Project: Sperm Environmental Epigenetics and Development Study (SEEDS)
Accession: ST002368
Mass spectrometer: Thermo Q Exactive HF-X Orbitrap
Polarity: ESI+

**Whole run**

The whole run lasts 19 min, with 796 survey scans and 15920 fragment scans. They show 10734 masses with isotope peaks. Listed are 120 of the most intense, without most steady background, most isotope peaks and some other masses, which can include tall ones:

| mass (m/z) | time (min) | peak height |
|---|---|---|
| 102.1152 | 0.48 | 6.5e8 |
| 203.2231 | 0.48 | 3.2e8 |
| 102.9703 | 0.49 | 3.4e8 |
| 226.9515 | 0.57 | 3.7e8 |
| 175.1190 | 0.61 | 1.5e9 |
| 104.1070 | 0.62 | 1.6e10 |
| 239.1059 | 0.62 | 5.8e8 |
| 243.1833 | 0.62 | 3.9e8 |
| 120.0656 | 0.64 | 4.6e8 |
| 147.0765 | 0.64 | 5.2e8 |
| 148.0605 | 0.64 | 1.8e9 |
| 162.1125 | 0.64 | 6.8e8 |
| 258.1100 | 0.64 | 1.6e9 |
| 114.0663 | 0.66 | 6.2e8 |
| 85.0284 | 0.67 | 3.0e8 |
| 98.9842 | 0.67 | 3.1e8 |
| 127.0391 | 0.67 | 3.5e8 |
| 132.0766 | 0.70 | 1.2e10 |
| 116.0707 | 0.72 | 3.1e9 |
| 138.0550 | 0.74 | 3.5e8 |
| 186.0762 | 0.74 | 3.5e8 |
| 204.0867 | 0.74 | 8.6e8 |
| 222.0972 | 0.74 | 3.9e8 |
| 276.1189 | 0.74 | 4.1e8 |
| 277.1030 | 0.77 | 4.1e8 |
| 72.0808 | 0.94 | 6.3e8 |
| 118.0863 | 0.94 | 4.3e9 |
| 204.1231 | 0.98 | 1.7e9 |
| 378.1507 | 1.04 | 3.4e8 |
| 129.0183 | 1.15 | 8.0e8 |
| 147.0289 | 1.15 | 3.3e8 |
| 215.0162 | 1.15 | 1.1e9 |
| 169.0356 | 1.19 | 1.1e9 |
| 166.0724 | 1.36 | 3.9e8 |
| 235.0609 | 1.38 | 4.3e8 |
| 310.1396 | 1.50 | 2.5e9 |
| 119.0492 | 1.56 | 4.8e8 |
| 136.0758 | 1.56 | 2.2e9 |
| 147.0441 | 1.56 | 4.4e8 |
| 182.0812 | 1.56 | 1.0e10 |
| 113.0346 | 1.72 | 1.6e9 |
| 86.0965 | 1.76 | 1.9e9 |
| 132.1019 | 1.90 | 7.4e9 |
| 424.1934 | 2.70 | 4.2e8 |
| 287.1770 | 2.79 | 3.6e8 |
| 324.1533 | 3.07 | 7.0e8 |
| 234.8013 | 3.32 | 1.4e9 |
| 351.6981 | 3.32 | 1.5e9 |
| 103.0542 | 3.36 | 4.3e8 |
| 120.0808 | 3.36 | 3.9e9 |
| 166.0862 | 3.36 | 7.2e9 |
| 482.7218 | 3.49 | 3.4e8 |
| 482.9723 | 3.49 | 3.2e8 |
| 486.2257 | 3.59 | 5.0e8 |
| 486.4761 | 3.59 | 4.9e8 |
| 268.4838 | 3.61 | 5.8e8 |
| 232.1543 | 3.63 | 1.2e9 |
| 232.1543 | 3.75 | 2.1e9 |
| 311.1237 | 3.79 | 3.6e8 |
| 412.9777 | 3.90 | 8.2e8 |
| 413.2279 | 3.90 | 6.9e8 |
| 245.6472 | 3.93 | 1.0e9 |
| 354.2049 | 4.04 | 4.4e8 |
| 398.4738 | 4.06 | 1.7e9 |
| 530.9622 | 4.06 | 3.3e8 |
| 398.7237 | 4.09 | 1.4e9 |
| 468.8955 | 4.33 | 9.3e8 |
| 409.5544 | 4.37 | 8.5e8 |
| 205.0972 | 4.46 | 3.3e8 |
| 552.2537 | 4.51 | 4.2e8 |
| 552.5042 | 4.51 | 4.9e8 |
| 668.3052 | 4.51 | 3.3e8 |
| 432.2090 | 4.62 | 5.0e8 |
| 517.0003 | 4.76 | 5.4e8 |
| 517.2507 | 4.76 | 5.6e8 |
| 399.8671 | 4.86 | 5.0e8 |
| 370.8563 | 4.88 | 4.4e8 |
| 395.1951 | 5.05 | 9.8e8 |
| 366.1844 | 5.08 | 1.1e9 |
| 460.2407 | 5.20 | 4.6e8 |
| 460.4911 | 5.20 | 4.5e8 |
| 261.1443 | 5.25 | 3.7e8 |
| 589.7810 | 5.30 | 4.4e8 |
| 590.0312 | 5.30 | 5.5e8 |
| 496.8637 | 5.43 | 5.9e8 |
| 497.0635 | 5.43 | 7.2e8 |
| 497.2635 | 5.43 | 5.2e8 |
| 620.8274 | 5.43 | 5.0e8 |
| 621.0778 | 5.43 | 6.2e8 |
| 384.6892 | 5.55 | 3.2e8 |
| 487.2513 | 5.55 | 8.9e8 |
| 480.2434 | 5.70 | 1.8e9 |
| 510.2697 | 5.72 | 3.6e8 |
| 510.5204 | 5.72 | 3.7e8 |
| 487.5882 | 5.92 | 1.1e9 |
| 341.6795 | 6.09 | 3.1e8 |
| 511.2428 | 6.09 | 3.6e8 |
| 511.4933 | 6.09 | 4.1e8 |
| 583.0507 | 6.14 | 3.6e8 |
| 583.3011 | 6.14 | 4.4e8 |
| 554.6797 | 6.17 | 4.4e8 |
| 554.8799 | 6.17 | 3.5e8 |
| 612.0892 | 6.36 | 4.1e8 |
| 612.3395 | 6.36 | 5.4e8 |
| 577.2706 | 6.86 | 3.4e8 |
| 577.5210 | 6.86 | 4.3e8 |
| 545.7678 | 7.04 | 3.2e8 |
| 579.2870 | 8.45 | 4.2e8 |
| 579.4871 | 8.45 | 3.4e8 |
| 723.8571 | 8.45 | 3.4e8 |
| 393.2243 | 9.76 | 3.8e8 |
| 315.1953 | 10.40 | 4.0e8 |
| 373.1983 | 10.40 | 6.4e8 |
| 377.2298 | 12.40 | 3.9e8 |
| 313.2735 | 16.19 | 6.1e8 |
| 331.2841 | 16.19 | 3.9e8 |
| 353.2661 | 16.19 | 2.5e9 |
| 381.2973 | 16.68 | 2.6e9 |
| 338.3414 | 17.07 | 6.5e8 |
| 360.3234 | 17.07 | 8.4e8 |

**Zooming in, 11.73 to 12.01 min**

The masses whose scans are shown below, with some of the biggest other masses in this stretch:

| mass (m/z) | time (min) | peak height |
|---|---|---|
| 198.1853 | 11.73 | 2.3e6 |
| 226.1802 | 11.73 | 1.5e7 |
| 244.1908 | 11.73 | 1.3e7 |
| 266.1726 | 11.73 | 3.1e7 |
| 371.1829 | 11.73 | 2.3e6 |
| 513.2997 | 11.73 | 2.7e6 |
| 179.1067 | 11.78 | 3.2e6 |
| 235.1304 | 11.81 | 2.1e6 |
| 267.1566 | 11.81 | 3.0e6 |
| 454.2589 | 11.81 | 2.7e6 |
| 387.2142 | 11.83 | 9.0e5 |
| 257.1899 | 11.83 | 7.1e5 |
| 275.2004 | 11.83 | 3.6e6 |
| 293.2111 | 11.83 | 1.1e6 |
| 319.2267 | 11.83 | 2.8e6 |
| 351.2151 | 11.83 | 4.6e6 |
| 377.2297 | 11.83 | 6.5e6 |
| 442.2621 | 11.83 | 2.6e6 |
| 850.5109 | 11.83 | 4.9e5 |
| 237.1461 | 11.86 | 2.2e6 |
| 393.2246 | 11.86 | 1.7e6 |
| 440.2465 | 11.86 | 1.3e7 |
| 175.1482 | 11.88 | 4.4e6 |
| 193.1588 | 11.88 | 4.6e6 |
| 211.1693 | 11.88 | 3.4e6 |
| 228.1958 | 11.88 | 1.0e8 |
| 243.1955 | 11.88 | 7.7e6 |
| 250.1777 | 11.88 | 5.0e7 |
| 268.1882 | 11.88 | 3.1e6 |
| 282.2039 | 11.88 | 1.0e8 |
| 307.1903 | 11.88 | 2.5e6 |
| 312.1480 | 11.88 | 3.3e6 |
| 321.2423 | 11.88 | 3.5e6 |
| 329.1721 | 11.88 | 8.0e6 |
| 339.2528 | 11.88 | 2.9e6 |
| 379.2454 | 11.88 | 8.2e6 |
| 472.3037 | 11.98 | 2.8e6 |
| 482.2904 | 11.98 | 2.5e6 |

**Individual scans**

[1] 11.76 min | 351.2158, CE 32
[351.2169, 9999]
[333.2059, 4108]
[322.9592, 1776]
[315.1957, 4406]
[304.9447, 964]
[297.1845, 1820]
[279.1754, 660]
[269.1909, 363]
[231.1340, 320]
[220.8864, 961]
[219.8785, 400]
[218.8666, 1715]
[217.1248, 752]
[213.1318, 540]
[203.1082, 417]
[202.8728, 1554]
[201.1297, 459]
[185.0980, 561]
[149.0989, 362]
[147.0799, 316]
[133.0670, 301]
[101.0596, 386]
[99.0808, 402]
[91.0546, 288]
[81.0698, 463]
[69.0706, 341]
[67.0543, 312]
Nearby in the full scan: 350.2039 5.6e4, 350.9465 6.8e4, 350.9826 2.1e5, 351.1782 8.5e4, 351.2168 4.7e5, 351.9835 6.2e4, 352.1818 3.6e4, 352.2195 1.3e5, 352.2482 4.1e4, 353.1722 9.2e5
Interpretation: Likely formula C20H30O5 ([M+H]+, ion C20H31O5+).
Chance of each structure for C20H30O5 [M+H]+:
- 19-hydroxy-PGB2, CC(O)CCCC(O)C=CC1=C(CC=CCCCC(=O)O)C(=O)CC1 12%
- none of these 88%
Peak assignments:
- 67.0543 C5H7+
- 69.0706 C5H9+
- 81.0698 C6H9+
- 91.0546 C7H7+
- 99.0808 C6H11O+
- 101.0596 C5H9O2+
- 147.0799 C10H11O+
- 269.1909 C19H25O+
- 279.1754 C20H23O+
- 297.1845 C20H25O2+ loss of 3 H2O
- 315.1957 C20H27O3+ loss of 2 H2O
- 333.2059 C20H29O4+ loss of H2O
- 351.2169 C20H31O5+ (precursor)

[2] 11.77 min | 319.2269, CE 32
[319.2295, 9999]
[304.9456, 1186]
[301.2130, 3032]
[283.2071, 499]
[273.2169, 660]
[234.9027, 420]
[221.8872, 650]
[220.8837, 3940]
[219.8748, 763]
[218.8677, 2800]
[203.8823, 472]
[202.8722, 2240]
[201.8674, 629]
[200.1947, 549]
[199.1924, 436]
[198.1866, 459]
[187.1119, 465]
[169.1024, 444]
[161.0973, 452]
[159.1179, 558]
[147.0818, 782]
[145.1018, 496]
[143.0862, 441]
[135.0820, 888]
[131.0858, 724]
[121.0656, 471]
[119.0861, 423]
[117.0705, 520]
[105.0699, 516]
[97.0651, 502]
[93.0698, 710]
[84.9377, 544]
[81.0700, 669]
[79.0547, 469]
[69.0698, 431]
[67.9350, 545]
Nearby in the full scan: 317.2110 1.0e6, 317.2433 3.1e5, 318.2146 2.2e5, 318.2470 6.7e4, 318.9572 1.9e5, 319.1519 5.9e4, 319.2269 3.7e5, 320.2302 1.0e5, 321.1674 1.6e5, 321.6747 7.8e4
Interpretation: Losses from the precursor: 2 H2O to 283.2071. Fragments with one fitting formula: 145.1018 C11H13+, 143.0862 C11H11+, 131.0858 C10H11+, 119.0861 C9H11+, 117.0705 C9H9+, 105.0699 C8H9+, 97.0651 C6H9O+, 93.0698 C7H9+, 81.0700 C6H9+, 79.0547 C6H7+, 69.0698 C5H9+.

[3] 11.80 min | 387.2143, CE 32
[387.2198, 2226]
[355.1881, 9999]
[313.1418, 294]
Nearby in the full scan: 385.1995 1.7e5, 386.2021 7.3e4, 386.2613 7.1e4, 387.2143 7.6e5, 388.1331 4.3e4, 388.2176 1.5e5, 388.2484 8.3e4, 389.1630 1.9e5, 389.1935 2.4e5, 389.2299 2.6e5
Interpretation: The ion is C21H32NaO5+. This scan alone may not settle the call.
Peak assignments:
- 355.1881 C20H28NaO4+ loss of CH4O

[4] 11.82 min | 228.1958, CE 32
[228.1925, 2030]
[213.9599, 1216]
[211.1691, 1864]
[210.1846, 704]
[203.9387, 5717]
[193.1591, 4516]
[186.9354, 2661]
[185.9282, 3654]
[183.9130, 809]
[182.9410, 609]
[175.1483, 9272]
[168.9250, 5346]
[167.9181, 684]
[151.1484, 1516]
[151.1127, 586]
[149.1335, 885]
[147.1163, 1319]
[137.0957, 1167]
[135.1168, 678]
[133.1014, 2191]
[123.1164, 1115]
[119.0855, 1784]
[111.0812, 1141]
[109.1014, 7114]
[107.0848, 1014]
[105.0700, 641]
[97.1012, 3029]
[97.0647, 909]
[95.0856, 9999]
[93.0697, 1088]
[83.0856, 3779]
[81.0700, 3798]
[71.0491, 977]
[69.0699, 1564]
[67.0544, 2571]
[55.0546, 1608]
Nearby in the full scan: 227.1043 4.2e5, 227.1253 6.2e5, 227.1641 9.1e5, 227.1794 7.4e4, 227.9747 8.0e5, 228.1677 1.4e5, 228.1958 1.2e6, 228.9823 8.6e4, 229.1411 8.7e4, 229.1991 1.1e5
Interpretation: The ion is C13H26NO2+.
Peak assignments:
- 55.0546 C4H7+
- 67.0544 C5H7+
- 69.0699 C5H9+
- 71.0491 C4H7O+
- 81.0700 C6H9+
- 83.0856 C6H11+
- 93.0697 C7H9+
- 95.0856 C7H11+
- 97.0647 C6H9O+
- 97.1012 C7H13+
- 105.0700 C8H9+
- 107.0848 C8H11+
- 109.1014 C8H13+
- 111.0812 C7H11O+
- 119.0855 C9H11+
- 123.1164 C9H15+
- 133.1014 C10H13+
- 135.1168 C10H15+
- 147.1163 C11H15+
- 149.1335 C11H17+
- 151.1127 C10H15O+
- 151.1484 C11H19+ loss of C2H7NO2
- 175.1483 C13H19+ loss of 2 H2O + NH3
- 193.1591 C13H21O+ loss of H2O + NH3
- 210.1846 C13H24NO+ loss of H2O
- 211.1691 C13H23O2+ loss of NH3

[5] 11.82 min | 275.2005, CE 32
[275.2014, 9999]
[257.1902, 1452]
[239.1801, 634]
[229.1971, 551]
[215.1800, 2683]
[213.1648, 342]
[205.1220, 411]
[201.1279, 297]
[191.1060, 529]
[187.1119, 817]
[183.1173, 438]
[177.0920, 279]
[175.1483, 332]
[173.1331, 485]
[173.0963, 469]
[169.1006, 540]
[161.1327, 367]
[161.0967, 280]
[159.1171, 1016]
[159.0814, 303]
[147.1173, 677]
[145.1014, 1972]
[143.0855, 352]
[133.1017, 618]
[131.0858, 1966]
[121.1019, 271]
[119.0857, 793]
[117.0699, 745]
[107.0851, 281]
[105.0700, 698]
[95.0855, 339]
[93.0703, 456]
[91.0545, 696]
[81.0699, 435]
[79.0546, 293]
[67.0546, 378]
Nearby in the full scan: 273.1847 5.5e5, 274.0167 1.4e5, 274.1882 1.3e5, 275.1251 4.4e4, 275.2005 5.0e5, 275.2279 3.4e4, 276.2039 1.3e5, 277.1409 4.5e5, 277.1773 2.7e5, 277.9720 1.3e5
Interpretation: The ion is C18H27O2+.
Peak assignments:
- 67.0546 C5H7+
- 79.0546 C6H7+
- 81.0699 C6H9+
- 91.0545 C7H7+
- 93.0703 C7H9+
- 95.0855 C7H11+
- 105.0700 C8H9+
- 107.0851 C8H11+
- 117.0699 C9H9+
- 119.0857 C9H11+
- 121.1019 C9H13+
- 131.0858 C10H11+
- 133.1017 C10H13+
- 143.0855 C11H11+
- 145.1014 C11H13+
- 147.1173 C11H15+
- 159.0814 C11H11O+
- 159.1171 C12H15+
- 161.0967 C11H13O+
- 161.1327 C12H17+
- 173.0963 C12H13O+
- 173.1331 C13H17+
- 175.1483 C13H19+
- 177.0920 C11H13O2+ loss of C7H14
- 187.1119 C13H15O+ loss of C5H12O
- 191.1060 C12H15O2+ loss of C6H12
- 201.1279 C14H17O+ loss of C4H10O
- 205.1220 C13H17O2+ loss of C5H10
- 213.1648 C16H21+ loss of C2H6O2
- 215.1800 C16H23+ loss of C2H4O2
- 239.1801 C18H23+ loss of 2 H2O
- 257.1902 C18H25O+ loss of H2O
- 275.2014 C18H27O2+ (precursor)

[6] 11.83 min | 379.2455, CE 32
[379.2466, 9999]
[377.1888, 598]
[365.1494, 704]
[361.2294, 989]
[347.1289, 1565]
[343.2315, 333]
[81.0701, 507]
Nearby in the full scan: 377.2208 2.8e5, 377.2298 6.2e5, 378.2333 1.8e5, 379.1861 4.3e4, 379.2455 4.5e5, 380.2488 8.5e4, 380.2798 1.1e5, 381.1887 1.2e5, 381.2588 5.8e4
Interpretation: Best ion formula, uncertain: C20H36NaO5+. This scan alone may not settle the call.

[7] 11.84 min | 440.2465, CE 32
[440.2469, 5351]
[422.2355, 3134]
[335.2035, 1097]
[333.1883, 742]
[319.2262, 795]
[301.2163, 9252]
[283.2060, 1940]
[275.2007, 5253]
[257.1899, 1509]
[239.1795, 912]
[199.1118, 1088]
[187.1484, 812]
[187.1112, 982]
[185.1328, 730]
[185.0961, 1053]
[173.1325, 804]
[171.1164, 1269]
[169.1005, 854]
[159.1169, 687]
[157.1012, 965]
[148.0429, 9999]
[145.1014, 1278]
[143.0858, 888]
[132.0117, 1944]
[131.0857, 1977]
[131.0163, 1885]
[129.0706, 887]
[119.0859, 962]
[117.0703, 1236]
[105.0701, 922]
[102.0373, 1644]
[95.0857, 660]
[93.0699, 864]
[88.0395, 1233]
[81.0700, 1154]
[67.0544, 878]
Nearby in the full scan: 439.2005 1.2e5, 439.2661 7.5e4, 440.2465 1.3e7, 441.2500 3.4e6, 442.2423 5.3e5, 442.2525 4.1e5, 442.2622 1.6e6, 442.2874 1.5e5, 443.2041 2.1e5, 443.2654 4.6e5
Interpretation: The ion is C23H38NO5S+.
Peak assignments:
- 67.0544 C5H7+
- 81.0700 C6H9+
- 88.0395 C3H6NO2+
- 93.0699 C7H9+
- 95.0857 C7H11+
- 102.0373 C4H8NS+
- 105.0701 C8H9+
- 117.0703 C9H9+
- 119.0859 C9H11+
- 129.0706 C10H9+
- 131.0163 C5H7O2S+
- 131.0857 C10H11+
- 132.0117 C4H6NO2S+
- 143.0858 C11H11+
- 145.1014 C11H13+
- 148.0429 C5H10NO2S+
- 157.1012 C12H13+
- 159.1169 C12H15+
- 169.1005 C13H13+
- 171.1164 C13H15+
- 173.1325 C13H17+
- 185.0961 C13H13O+
- 185.1328 C14H17+
- 187.1112 C13H15O+
- 187.1484 C14H19+
- 199.1118 C14H15O+
- 239.1795 C18H23+
- 257.1899 C18H25O+
- 275.2007 C18H27O2+
- 283.2060 C20H27O+
- 301.2163 C20H29O2+
- 319.2262 C20H31O3+
- 333.1883 C20H29O2S+
- 335.2035 C20H31O2S+
- 422.2355 C23H36NO4S+ loss of H2O
- 440.2469 C23H38NO5S+ (precursor)

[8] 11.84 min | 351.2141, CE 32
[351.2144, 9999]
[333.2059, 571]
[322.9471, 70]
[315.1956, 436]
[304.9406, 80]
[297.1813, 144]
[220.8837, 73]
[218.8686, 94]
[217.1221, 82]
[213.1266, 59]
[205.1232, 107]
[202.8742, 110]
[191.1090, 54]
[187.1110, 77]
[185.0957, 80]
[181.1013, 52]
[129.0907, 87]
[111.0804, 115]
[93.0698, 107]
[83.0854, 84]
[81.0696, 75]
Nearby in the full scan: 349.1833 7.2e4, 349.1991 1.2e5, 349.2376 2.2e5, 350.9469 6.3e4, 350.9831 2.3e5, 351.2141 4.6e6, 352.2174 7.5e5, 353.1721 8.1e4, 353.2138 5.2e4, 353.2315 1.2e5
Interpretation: Best ion formula, uncertain: C18H32NaO5+. This scan alone may not settle the call.

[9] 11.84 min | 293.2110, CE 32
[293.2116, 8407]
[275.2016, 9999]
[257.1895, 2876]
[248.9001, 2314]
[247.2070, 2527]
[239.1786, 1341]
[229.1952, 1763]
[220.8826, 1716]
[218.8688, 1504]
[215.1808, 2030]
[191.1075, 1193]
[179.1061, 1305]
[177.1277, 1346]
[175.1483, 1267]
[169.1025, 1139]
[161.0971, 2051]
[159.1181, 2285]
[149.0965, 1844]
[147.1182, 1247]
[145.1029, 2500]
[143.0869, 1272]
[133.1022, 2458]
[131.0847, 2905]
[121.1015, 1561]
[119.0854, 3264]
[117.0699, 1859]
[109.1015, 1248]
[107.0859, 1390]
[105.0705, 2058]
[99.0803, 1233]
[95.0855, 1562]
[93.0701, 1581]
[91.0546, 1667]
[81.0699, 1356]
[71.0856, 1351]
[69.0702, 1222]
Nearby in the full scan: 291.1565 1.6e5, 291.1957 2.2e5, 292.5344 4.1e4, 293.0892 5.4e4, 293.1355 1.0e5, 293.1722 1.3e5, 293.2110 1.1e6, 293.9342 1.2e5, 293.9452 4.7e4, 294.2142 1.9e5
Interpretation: The ion is C18H29O3+.
Peak assignments:
- 69.0702 C5H9+
- 71.0856 C5H11+
- 81.0699 C6H9+
- 91.0546 C7H7+
- 93.0701 C7H9+
- 95.0855 C7H11+
- 99.0803 C6H11O+
- 105.0705 C8H9+
- 107.0859 C8H11+
- 109.1015 C8H13+
- 117.0699 C9H9+
- 119.0854 C9H11+
- 121.1015 C9H13+
- 131.0847 C10H11+
- 133.1022 C10H13+
- 149.0965 C10H13O+
- 161.0971 C11H13O+
- 175.1483 C13H19+
- 177.1277 C12H17O+
- 179.1061 C11H15O2+
- 191.1075 C12H15O2+
- 229.1952 C17H25+ loss of CH2O2 + H2O
- 257.1895 C18H25O+ loss of 2 H2O
- 275.2016 C18H27O2+ loss of H2O
- 293.2116 C18H29O3+ (precursor)

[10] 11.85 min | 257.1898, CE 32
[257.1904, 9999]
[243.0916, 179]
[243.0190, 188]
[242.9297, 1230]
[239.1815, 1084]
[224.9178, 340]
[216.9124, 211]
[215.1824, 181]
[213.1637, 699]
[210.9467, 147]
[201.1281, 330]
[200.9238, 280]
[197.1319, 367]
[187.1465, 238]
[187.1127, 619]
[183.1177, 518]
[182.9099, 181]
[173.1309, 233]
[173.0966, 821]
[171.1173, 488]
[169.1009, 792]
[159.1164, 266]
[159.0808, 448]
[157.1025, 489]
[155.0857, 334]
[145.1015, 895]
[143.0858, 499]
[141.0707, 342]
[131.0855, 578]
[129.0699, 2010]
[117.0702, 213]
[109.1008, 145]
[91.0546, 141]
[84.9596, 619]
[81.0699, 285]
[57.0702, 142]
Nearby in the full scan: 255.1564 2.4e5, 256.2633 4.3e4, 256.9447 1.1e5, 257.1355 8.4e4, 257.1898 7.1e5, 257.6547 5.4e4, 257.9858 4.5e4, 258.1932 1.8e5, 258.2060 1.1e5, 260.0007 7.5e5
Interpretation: Elutes with scan 9, whose fragments include this mass, so it may be a piece broken off in the ion source. Going by this scan only: The ion is C18H25O+.
Peak assignments:
- 57.0702 C4H9+
- 81.0699 C6H9+
- 91.0546 C7H7+
- 109.1008 C8H13+
- 117.0702 C9H9+
- 129.0699 C10H9+
- 131.0855 C10H11+
- 141.0707 C11H9+
- 143.0858 C11H11+
- 145.1015 C11H13+
- 155.0857 C12H11+
- 159.0808 C11H11O+ loss of C7H14
- 159.1164 C12H15+ loss of C6H10O
- 169.1009 C13H13+ loss of C5H12O
- 171.1173 C13H15+ loss of C5H10O
- 173.0966 C12H13O+ loss of C6H12
- 183.1177 C14H15+ loss of C4H10O
- 187.1127 C13H15O+ loss of C5H10
- 197.1319 C15H17+ loss of C3H8O
- 201.1281 C14H17O+ loss of C4H8
- 213.1637 C16H21+ loss of C2H4O
- 257.1904 C18H25O+ (precursor)

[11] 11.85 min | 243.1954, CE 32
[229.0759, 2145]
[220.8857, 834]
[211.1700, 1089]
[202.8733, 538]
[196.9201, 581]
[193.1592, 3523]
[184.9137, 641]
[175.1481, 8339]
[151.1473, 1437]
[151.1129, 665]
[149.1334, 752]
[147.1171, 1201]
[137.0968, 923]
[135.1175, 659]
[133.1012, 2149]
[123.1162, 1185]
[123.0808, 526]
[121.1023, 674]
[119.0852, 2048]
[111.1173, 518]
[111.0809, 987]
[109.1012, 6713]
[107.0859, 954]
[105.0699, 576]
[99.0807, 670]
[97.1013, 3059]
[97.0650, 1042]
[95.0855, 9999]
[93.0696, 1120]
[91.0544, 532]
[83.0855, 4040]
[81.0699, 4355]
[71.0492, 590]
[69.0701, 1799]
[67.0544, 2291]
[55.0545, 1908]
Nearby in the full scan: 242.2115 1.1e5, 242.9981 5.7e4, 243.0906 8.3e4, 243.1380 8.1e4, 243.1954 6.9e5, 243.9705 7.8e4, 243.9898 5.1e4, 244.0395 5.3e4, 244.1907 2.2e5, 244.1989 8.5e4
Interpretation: The ion is C14H27O3+.
Peak assignments:
- 55.0545 C4H7+
- 67.0544 C5H7+
- 69.0701 C5H9+
- 71.0492 C4H7O+
- 81.0699 C6H9+
- 83.0855 C6H11+
- 91.0544 C7H7+
- 93.0696 C7H9+
- 95.0855 C7H11+
- 97.0650 C6H9O+
- 97.1013 C7H13+
- 99.0807 C6H11O+
- 105.0699 C8H9+
- 107.0859 C8H11+
- 109.1012 C8H13+
- 111.0809 C7H11O+
- 111.1173 C8H15+
- 119.0852 C9H11+
- 123.0808 C8H11O+
- 123.1162 C9H15+
- 133.1012 C10H13+
- 147.1171 C11H15+
- 149.1334 C11H17+
- 151.1473 C11H19+ loss of C3H8O3
- 175.1481 C13H19+
- 193.1592 C13H21O+
- 211.1700 C13H23O2+ loss of CH4O

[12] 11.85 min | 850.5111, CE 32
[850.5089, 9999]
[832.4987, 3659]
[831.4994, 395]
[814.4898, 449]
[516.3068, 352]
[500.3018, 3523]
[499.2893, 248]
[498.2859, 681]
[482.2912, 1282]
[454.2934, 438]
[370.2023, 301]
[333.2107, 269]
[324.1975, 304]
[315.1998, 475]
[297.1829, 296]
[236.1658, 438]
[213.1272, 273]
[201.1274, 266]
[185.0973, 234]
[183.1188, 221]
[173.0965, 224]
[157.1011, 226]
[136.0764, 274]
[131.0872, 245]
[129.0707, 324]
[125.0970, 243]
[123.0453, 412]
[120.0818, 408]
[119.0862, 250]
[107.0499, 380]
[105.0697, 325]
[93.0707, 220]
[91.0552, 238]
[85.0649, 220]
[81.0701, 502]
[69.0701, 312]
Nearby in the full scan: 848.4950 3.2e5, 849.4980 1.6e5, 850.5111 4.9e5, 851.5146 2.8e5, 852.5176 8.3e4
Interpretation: Losses from the precursor: 2 H2O to 814.4898. Fragments with one fitting formula: 157.1011 C12H13+, 119.0862 C9H11+, 105.0697 C8H9+, 85.0649 C5H9O+, 81.0701 C6H9+, 69.0701 C5H9+.

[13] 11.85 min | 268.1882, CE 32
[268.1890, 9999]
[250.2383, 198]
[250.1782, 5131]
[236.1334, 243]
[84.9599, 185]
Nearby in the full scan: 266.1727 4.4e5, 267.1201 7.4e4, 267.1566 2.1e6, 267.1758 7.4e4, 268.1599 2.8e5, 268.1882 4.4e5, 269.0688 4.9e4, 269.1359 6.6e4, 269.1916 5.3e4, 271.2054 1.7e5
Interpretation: Formula candidates: C13H27NNaO3+, score 0.13. Losses from the precursor: H2O to 250.1782.

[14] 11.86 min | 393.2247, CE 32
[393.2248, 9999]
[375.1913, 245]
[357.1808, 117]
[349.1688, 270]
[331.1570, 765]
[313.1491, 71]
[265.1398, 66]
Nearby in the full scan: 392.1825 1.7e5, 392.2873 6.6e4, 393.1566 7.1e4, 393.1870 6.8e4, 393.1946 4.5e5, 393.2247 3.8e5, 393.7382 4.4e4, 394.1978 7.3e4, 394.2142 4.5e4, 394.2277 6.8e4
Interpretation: The ion is C20H34NaO6+. This scan alone may not settle the call. The spectrum may be mixed.

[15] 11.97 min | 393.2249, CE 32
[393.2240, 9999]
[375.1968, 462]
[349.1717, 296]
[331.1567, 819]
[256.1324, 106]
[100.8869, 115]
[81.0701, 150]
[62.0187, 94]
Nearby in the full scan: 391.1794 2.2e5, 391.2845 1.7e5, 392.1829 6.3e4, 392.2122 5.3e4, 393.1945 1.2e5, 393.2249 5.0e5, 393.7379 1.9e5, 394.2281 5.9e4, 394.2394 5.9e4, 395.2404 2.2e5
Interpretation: The ion is C20H34NaO6+. This scan alone may not settle the call.

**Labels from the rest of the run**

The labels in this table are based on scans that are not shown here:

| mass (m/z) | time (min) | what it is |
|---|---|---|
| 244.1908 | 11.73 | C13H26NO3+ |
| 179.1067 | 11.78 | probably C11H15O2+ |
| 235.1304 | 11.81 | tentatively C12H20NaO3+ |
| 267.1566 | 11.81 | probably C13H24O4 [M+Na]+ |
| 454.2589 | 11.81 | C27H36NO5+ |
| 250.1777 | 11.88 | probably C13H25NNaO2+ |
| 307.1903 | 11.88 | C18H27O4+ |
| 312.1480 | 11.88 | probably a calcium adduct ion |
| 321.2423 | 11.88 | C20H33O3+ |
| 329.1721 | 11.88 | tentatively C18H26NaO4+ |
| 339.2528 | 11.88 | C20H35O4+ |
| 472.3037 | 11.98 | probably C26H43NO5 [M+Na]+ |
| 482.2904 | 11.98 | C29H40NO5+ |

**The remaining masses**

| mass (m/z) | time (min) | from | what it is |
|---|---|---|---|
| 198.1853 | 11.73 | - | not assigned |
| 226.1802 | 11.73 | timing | probably [M+H-H2O]+ of the molecule that gives 244.1908 (C13H25NO3) |
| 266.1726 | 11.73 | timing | probably [M+Na]+ of the molecule that gives 244.1908 (C13H25NO3) |
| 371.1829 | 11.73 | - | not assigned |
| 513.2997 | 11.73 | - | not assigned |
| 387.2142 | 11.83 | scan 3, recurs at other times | probably C21H32NaO5+ (perhaps background, or a peak's tail) |
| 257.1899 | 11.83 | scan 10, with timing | C18H25O+, probably an in-source fragment of the molecule that gives 293.2111 (C18H29O3+) |
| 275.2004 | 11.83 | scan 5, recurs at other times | C18H27O2+ (perhaps background, or a peak's tail) |
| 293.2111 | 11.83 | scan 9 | C18H29O3+ |
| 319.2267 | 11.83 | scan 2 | not assigned |
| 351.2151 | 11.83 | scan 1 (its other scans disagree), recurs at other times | probably C20H30O5 [M+H]+ (perhaps background, or a peak's tail) |
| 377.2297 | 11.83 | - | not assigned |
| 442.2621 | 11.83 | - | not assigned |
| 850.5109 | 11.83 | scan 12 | not assigned |
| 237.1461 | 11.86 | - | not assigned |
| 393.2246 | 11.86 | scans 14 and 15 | probably C20H34NaO6+ (the spectrum may be mixed) |
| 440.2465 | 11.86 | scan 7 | C23H38NO5S+ |
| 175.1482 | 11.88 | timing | probably [M+H-2H2O]+ of the molecule that gives 228.1958 (C13H22O2) |
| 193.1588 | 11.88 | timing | probably [M+H-H2O]+ of the molecule that gives 228.1958 (C13H22O2) |
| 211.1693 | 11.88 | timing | probably [M+H]+ of the molecule that gives 228.1958 (C13H22O2) |
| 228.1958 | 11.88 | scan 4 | C13H26NO2+, which with 211.1693, 193.1588 and 175.1482 fits [M+NH4]+ of C13H22O2 |
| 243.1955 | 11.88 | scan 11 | C14H27O3+ |
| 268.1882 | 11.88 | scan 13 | not assigned |
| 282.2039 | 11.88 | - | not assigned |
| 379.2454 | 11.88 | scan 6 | tentatively C20H36NaO5+ |

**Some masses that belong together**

- At 11.73 min, 3 masses probably come from one molecule, C13H25NO3: 244.1908 [M+H]+, 266.1726 [M+Na]+ and 226.1802 [M+H-H2O]+.
- At 11.88 min, 4 masses probably come from one molecule, C13H22O2: 228.1958 [M+NH4]+, 211.1693 [M+H]+, 193.1588 [M+H-H2O]+ and 175.1482 [M+H-2H2O]+.